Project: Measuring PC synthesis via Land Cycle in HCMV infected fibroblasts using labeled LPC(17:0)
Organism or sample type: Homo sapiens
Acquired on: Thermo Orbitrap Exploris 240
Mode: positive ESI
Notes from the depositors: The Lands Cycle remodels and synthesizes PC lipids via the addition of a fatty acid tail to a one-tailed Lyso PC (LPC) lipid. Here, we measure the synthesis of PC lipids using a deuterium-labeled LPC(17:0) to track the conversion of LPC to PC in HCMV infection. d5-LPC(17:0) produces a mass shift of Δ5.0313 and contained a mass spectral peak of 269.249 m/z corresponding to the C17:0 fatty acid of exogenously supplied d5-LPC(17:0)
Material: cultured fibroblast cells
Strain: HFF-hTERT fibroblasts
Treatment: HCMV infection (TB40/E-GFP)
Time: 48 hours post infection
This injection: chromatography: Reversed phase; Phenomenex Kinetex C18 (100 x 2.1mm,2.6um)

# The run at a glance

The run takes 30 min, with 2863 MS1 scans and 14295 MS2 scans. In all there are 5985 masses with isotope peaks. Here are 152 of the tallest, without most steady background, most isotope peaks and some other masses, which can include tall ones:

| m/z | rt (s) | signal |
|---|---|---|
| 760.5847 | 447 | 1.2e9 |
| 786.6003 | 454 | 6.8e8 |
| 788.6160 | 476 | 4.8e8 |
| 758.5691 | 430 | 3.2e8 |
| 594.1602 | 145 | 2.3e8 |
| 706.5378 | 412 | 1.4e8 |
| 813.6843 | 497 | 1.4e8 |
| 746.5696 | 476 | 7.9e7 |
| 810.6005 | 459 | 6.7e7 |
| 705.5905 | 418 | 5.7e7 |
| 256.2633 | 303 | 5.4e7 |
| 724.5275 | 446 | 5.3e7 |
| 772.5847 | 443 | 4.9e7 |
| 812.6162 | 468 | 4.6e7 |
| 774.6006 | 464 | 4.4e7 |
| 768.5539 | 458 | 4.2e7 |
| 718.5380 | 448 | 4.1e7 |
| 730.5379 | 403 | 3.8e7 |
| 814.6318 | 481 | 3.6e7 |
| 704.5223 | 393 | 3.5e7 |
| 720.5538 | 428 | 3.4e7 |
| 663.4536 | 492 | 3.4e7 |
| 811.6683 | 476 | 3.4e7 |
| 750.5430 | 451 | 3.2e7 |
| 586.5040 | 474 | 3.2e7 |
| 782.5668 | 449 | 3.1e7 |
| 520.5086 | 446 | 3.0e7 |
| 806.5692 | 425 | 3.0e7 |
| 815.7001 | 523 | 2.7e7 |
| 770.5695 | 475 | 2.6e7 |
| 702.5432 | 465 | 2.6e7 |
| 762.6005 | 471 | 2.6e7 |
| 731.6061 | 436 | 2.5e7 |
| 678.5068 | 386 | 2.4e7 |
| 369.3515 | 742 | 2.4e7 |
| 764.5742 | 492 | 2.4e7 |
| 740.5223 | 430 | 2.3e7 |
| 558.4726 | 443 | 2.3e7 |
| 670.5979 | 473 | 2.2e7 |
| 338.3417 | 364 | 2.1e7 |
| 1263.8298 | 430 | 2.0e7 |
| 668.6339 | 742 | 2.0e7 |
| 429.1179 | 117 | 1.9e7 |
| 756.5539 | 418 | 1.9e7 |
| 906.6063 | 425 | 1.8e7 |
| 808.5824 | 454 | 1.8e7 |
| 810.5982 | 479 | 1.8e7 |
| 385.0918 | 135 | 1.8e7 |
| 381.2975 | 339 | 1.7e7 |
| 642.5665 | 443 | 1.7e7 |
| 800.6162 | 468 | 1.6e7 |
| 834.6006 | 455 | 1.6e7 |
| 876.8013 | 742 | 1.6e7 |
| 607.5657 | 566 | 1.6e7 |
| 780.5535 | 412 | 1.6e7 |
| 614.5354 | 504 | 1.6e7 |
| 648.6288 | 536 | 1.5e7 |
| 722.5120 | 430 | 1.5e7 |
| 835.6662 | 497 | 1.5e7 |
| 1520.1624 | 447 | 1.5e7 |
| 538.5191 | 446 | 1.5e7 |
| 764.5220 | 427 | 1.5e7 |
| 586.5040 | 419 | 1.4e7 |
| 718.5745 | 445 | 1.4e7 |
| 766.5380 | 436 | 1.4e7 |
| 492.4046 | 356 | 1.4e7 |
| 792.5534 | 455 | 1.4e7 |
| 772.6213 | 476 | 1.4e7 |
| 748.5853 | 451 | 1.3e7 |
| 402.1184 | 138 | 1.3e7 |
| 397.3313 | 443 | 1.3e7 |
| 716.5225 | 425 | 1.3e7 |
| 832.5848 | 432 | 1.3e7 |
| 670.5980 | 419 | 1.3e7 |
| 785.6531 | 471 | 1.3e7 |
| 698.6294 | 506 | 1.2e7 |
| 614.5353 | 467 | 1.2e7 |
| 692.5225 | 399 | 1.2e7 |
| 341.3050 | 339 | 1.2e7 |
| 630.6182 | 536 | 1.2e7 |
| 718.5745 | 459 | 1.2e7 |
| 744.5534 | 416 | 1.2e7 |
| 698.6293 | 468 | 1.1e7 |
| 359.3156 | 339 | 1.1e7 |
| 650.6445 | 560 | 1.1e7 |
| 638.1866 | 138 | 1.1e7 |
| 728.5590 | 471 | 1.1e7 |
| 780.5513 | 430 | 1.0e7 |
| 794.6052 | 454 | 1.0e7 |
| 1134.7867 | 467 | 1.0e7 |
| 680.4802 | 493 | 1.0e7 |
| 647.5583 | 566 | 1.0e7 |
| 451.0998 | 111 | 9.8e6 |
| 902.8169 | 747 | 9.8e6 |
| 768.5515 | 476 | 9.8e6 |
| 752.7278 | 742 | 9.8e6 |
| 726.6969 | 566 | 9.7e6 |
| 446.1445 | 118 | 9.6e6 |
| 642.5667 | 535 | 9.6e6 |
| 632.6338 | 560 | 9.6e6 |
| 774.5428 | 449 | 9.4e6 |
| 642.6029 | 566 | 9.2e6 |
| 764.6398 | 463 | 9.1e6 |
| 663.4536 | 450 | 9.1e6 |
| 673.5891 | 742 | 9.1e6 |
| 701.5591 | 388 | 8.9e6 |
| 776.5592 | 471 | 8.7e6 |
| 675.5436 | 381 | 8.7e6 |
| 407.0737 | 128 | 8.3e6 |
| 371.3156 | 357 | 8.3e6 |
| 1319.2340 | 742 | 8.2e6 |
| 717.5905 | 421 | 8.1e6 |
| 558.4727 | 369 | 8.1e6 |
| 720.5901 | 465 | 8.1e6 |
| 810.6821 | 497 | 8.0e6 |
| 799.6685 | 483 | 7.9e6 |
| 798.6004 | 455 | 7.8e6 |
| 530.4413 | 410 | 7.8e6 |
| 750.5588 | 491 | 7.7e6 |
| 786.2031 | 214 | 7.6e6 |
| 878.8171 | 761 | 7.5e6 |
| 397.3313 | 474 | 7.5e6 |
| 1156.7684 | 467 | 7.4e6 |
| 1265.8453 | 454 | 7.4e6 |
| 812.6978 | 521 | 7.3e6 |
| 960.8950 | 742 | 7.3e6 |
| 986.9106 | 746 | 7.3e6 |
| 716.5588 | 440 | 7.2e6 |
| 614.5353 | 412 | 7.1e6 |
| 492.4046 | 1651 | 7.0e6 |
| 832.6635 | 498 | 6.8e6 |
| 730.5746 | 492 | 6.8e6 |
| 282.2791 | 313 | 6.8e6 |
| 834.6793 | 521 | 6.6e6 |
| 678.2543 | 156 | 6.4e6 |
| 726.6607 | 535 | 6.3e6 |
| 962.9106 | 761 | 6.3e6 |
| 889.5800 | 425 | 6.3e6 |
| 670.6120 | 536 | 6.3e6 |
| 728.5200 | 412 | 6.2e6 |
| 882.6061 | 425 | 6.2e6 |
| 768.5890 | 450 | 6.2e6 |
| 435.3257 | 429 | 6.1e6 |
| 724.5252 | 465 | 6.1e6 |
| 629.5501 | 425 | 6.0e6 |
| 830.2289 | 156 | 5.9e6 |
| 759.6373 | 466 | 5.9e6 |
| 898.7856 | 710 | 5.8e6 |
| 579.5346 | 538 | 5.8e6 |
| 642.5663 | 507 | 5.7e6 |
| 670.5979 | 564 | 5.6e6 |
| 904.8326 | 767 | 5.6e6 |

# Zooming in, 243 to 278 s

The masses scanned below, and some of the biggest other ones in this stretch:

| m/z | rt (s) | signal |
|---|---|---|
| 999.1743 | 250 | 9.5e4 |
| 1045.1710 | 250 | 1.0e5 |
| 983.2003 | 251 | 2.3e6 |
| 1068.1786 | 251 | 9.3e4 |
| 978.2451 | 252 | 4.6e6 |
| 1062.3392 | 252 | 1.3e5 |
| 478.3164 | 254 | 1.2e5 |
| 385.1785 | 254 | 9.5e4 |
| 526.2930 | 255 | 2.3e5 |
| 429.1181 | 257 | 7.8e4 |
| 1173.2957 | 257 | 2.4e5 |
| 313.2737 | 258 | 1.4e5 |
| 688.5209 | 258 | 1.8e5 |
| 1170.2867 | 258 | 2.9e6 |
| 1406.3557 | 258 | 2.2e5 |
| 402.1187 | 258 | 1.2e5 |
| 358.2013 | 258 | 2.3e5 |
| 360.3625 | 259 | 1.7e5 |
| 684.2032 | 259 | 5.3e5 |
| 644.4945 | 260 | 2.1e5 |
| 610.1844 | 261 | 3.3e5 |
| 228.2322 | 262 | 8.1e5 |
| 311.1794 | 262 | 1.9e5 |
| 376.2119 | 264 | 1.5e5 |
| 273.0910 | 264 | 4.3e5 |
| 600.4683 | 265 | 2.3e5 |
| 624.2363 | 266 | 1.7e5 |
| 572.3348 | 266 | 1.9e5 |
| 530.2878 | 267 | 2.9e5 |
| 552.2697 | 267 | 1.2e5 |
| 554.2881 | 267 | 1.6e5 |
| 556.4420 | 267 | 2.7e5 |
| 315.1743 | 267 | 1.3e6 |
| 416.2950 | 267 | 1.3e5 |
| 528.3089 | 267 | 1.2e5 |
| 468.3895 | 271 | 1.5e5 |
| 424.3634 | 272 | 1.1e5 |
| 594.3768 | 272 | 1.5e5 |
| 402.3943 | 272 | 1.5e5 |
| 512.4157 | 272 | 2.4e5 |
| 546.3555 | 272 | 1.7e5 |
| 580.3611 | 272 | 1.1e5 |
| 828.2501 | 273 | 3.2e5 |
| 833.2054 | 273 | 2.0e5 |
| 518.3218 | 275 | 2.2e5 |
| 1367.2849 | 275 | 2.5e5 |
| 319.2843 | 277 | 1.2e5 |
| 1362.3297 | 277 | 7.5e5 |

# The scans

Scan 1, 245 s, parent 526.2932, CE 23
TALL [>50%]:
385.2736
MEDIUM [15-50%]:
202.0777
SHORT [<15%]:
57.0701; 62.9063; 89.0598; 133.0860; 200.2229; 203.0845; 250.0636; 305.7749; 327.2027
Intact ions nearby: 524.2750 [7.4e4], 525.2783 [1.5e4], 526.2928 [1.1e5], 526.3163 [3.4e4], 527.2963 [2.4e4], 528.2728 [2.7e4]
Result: [M+H]+ of LPE 22:6, C27H44NO7P (rule-based lipid annotation).
Peak assignments: 385.2736 C25H37O3+; 250.0636 C12H13NO3P+; 203.0845 C16H11+; 57.0701 C4H9+

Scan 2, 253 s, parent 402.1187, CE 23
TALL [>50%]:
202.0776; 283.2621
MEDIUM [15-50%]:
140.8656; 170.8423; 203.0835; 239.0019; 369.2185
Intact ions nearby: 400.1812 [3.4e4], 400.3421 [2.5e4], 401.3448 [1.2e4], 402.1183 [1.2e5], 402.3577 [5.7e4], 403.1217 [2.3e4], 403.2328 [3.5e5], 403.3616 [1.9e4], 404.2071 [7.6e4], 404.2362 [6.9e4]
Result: Best ion formula, uncertain: C20H20NO8+. This ion alone may not settle the call.

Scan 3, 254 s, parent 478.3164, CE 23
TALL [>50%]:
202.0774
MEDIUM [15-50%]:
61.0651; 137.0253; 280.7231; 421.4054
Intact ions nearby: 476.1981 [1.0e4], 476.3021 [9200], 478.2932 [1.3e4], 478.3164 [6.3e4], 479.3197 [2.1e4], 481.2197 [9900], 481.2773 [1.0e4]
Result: Best ion formula, uncertain: C27H44NO6+. This scan alone may not settle the call. (p = 0.70).
Peak assignments: 202.0774 C16H10+•; 61.0651 C3H9O+

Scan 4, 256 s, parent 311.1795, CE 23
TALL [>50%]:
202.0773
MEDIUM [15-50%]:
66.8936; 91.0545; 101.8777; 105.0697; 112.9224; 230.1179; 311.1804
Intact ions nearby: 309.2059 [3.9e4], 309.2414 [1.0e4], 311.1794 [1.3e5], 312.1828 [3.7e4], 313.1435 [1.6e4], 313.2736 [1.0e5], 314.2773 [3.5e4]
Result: Ranked ion formulas (unconfirmed): C24H23+, score 0.85. Assuming C24H23+: assigned product ions: 105.0697 C8H9+, 91.0545 C7H7+.

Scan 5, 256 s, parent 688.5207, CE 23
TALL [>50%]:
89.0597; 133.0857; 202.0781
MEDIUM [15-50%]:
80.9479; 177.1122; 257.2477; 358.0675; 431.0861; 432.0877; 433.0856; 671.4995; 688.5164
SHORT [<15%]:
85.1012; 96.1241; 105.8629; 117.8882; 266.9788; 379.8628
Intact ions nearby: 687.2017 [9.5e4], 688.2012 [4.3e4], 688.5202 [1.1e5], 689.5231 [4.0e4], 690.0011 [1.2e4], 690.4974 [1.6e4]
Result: Tentatively CCCCCCCCCCCCOCCOCCOCCOCCOCCOCCOCCOCCOCCOCCOCCO or a related isomer (C34H70O12, [M+NH4]+). (p = 0.51).
Peak assignments: 688.5164 C34H74NO12+ (precursor); 257.2477 C16H33O2+; 202.0781 C16H10+•; 177.1122 C8H17O4+; 133.0857 C6H13O3+; 89.0597 C4H9O2+; 85.1012 C6H13+
Structure candidates for C34H70O12 [M+NH4]+, most likely first: CCCCCCCCCCCCOCCOCCOCCOCCOCCOCCOCCOCCOCCOCCOCCO: 0.26; not listed: 0.74

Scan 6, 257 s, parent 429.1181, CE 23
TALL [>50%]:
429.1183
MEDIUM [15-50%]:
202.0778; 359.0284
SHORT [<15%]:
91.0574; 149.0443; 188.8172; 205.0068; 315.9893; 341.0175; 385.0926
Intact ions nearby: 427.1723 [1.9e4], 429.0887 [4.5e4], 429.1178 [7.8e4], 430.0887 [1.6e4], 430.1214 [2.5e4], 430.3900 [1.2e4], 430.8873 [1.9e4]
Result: Reads as siloxane background ion. (p = 0.95)

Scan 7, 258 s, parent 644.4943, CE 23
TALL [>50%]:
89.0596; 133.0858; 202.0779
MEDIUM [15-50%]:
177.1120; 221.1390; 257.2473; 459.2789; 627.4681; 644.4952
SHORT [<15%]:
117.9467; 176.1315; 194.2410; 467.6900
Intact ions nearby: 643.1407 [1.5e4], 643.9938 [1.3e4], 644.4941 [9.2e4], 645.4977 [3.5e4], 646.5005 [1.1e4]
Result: Likely formula C32H66O11 ([M+NH4]+, ion C32H70NO11+). (p = 0.93). Class: Organooxygen compounds.
Peak assignments: 644.4952 C32H70NO11+ (precursor); 627.4681 C32H67O11+ loss of NH3; 459.2789 C20H43O11+; 257.2473 C16H33O2+; 221.1390 C10H21O5+; 177.1120 C8H17O4+; 133.0858 C6H13O3+; 89.0596 C4H9O2+
Structure candidates for C32H66O11 [M+NH4]+, most likely first: CCCCCCCCCCCCOCCOCCOCCOCCOCCOCCOCCOCCOCCOCCO: 0.37; not listed: 0.63

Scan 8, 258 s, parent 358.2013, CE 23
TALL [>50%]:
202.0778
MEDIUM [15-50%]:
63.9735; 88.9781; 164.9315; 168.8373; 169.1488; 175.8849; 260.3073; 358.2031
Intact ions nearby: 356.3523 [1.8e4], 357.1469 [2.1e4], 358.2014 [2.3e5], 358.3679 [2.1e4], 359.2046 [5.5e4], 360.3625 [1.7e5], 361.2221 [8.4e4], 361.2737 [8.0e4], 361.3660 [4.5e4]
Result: Best ion formula, uncertain: C21H28NO4+. This scan alone may not settle the call.

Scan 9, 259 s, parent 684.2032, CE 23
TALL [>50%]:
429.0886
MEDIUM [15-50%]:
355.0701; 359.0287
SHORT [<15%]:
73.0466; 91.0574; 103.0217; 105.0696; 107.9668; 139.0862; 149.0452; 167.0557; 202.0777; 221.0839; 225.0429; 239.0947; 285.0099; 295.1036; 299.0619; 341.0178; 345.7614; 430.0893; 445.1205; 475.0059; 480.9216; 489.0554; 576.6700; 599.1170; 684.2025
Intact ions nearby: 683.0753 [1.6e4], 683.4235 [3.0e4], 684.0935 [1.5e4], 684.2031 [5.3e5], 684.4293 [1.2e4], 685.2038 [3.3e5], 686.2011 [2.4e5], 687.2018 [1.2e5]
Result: Reads as siloxane background ion. (p = 0.95)

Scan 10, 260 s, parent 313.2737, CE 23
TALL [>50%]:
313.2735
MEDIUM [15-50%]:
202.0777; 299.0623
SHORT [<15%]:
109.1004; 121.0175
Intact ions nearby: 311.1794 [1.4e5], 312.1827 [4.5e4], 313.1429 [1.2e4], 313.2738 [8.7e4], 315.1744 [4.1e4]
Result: Best ion formula, uncertain: C19H37O3+. This scan alone may not settle the call.

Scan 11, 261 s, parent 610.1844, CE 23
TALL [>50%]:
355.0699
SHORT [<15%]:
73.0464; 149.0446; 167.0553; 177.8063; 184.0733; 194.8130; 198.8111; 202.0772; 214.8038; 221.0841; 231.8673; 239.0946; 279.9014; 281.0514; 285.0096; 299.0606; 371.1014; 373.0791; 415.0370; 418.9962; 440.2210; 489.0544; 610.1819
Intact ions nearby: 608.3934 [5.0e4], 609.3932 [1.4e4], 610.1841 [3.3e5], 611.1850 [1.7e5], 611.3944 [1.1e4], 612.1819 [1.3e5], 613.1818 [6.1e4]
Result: Reads as siloxane background ion. (p = 0.95)

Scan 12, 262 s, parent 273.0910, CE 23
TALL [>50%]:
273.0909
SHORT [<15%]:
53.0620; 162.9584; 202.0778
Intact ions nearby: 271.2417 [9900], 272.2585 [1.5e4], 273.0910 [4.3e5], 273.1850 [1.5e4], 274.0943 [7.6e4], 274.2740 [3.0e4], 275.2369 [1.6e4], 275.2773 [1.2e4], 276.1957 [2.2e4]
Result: Best ion formula, uncertain: C19H13O2+. (p = 0.81).
Peak assignments: 273.0909 C19H13O2+ (precursor); 202.0778 C16H10+•

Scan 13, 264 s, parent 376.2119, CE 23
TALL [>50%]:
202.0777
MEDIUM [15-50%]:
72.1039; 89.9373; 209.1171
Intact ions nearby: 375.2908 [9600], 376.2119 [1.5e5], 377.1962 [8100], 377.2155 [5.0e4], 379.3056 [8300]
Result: Best ion formula, uncertain: C21H30NO5+. This ion alone may not settle the call. (p = 0.77).
Peak assignments: 209.1171 C12H17O3+; 202.0777 C16H10+•

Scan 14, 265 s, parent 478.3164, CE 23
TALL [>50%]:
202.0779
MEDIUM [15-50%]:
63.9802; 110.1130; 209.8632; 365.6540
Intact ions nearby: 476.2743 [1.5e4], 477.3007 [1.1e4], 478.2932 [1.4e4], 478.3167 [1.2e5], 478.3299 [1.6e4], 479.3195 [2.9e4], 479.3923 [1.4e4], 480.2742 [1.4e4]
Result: Ranked ion formulas (unconfirmed): C27H44NO6+, score 0.16.

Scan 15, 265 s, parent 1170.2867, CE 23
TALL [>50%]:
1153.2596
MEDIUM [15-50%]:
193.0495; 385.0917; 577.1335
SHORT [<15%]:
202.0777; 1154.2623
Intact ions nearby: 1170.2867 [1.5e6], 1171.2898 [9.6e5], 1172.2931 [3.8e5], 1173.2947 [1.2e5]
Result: [M+NH4]+ of C60H48O24; best candidate, uncertain: O=C1OCCOC(=O)c2ccc(cc2)C(=O)OCCOC(=O)c2ccc(cc2)C(=O)OCCOC(=O)c2ccc(cc2)C(=O)OCCOC(=O)c2ccc(cc2)C(=O)OCCOC(=O)c2ccc(cc2)C(=O)OCCOC(=O)c2ccc1cc2. (p = 0.67).
Peak assignments: 1153.2596 C60H49O24+ loss of NH3; 385.0917 C20H17O8+; 193.0495 C10H9O4+
Structure candidates for C60H48O24 [M+NH4]+, most likely first: O=C1OCCOC(=O)c2ccc(cc2)C(=O)OCCOC(=O)c2ccc(cc2)C(=O)OCCOC(=O)c2ccc(cc2)C(=O)OCCOC(=O)c2ccc(cc2)C(=O)OCCOC(=O)c2ccc(cc2)C(=O)OCCOC(=O)c2ccc1cc2: 0.67; not listed: 0.33

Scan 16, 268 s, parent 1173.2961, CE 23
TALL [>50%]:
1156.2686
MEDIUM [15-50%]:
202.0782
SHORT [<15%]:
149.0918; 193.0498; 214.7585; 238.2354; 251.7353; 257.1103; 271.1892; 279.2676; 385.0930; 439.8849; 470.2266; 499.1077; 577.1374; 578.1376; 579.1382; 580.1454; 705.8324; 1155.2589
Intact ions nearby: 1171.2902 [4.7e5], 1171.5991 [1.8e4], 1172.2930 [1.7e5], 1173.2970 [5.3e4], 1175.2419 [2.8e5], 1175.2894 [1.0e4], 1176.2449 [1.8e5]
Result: Losses from the precursor: NH3 to 1156.2686.

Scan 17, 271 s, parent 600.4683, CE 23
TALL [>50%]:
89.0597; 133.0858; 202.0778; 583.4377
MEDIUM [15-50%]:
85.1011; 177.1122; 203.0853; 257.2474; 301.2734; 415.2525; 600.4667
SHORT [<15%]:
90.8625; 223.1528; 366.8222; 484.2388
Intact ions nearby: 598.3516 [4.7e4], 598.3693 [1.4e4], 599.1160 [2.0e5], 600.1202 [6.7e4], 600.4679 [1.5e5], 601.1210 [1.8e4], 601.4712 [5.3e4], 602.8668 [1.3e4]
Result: [M+NH4]+ of C30H62O10; probably Polidocanol, CCCCCCCCCCCCOCCOCCOCCOCCOCCOCCOCCOCCOCCO or a near isomer. (p = 0.77). Class: Organooxygen compounds.
Peak assignments: 600.4667 C30H66NO10+ (precursor); 415.2525 C18H39O10+; 301.2734 C18H37O3+; 257.2474 C16H33O2+; 177.1122 C8H17O4+; 133.0858 C6H13O3+; 89.0597 C4H9O2+; 85.1011 C6H13+

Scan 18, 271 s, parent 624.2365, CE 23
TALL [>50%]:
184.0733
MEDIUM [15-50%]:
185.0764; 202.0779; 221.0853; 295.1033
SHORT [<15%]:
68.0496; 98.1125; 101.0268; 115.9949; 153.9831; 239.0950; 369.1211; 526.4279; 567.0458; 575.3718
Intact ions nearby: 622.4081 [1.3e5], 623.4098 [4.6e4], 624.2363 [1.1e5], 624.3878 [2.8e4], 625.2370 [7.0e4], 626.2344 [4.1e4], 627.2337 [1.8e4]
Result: Ranked ion formulas (unconfirmed): C30H37F3N3O6S+, score 0.18.

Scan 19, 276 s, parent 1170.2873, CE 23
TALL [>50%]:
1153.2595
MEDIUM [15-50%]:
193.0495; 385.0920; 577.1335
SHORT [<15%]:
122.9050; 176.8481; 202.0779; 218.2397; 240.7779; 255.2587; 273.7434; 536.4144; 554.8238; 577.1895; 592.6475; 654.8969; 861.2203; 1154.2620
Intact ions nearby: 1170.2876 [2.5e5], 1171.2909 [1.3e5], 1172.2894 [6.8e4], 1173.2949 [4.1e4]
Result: [M+NH4]+ of C60H48O24; best candidate, uncertain: O=C1OCCOC(=O)c2ccc(cc2)C(=O)OCCOC(=O)c2ccc(cc2)C(=O)OCCOC(=O)c2ccc(cc2)C(=O)OCCOC(=O)c2ccc(cc2)C(=O)OCCOC(=O)c2ccc(cc2)C(=O)OCCOC(=O)c2ccc1cc2. (p = 0.67).
Peak assignments: 1153.2595 C60H49O24+ loss of NH3; 385.0920 C20H17O8+; 193.0495 C10H9O4+
Structure candidates for C60H48O24 [M+NH4]+, most likely first: O=C1OCCOC(=O)c2ccc(cc2)C(=O)OCCOC(=O)c2ccc(cc2)C(=O)OCCOC(=O)c2ccc(cc2)C(=O)OCCOC(=O)c2ccc(cc2)C(=O)OCCOC(=O)c2ccc(cc2)C(=O)OCCOC(=O)c2ccc1cc2: 0.67; not listed: 0.33

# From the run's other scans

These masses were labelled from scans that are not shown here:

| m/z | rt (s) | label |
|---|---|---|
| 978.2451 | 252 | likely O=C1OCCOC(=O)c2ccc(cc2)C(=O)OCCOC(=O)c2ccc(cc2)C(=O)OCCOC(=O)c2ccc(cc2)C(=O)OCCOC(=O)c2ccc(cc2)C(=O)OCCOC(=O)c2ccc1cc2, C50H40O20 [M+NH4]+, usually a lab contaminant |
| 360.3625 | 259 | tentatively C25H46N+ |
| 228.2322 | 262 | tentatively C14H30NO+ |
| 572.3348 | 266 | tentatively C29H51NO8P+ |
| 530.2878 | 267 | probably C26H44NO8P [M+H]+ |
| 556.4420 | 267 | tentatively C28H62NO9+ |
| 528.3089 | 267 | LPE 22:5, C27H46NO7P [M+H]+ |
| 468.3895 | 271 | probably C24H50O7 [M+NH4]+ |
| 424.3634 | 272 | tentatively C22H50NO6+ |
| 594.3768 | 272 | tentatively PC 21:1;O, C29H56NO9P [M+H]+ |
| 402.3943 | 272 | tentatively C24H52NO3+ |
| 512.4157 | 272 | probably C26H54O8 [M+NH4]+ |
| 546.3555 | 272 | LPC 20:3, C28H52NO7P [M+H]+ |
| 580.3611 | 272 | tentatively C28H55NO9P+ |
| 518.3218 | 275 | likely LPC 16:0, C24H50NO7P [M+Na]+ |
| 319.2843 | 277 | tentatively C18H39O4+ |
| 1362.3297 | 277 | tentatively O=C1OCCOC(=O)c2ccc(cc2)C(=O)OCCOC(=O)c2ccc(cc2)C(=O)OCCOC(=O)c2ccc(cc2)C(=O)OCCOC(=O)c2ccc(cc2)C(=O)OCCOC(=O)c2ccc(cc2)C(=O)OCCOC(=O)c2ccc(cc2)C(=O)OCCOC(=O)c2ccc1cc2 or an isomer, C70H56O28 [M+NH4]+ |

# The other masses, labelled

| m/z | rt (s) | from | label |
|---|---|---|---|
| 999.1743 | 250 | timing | probably [M+K]+ of the molecule that gives 978.2451 (C50H40O20), usually a lab contaminant |
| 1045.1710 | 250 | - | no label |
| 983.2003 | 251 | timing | probably [M+Na]+ of the molecule that gives 978.2451 (C50H40O20), usually a lab contaminant |
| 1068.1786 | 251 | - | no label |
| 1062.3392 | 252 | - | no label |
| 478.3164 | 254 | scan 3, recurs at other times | tentatively C27H44NO6+ (perhaps background, or a peak's tail) |
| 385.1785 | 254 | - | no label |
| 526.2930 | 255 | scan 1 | LPE 22:6, C27H44NO7P [M+H]+ |
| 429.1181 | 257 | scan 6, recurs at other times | probably a siloxane background ion (perhaps background, or a peak's tail) |
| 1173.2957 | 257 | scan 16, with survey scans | probably an isotope peak of 1170.2867 |
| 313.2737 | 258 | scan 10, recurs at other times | tentatively C19H37O3+ (perhaps background, or a peak's tail) |
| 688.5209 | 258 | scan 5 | tentatively CCCCCCCCCCCCOCCOCCOCCOCCOCCOCCOCCOCCOCCOCCOCCO or an isomer, C34H70O12 [M+NH4]+, usually a lab contaminant |
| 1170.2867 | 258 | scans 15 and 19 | tentatively O=C1OCCOC(=O)c2ccc(cc2)C(=O)OCCOC(=O)c2ccc(cc2)C(=O)OCCOC(=O)c2ccc(cc2)C(=O)OCCOC(=O)c2ccc(cc2)C(=O)OCCOC(=O)c2ccc(cc2)C(=O)OCCOC(=O)c2ccc1cc2, C60H48O24 [M+NH4]+ |
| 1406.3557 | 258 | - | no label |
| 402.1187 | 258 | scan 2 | tentatively C20H20NO8+ |
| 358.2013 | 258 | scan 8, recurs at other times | tentatively C21H28NO4+ (perhaps background, or a peak's tail) |
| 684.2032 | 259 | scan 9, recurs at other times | probably a siloxane background ion (perhaps background, or a peak's tail) |
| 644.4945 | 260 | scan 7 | probably C32H66O11 [M+NH4]+ |
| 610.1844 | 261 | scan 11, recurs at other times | probably a siloxane background ion (perhaps background, or a peak's tail) |
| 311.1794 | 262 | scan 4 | no label |
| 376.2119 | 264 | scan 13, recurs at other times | tentatively C21H30NO5+ (perhaps background, or a peak's tail) |
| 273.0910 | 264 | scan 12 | tentatively C19H13O2+ |
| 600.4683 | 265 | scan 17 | likely Polidocanol or an isomer, C30H62O10 [M+NH4]+, usually a lab contaminant |
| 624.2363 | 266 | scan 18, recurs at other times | no label (perhaps background, or a peak's tail) |
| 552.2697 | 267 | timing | probably [M+Na]+ of the molecule that gives 530.2878 (C26H44NO8P) |
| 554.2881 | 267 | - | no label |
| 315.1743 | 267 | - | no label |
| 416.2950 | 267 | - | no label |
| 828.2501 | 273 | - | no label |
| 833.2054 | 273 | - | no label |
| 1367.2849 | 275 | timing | probably [M+Na]+ of the molecule that gives 1362.3297 (C70H56O28) |

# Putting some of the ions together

- At 252 s, 3 masses probably come from one molecule, likely O=C1OCCOC(=O)c2ccc(cc2)C(=O)OCCOC(=O)c2ccc(cc2)C(=O)OCCOC(=O)c2ccc(cc2)C(=O)OCCOC(=O)c2ccc(cc2)C(=O)OCCOC(=O)c2ccc1cc2 (C50H40O20), usually a lab contaminant: 978.2451 [M+NH4]+, 983.2003 [M+Na]+ and 999.1743 [M+K]+.
- At 267 s, 2 masses probably come from one molecule, C26H44NO8P: 530.2878 [M+H]+ and 552.2697 [M+Na]+.
- At 277 s, 2 masses probably come from one molecule, tentatively O=C1OCCOC(=O)c2ccc(cc2)C(=O)OCCOC(=O)c2ccc(cc2)C(=O)OCCOC(=O)c2ccc(cc2)C(=O)OCCOC(=O)c2ccc(cc2)C(=O)OCCOC(=O)c2ccc(cc2)C(=O)OCCOC(=O)c2ccc(cc2)C(=O)OCCOC(=O)c2ccc1cc2 or an isomer (C70H56O28): 1362.3297 [M+NH4]+ and 1367.2849 [M+Na]+.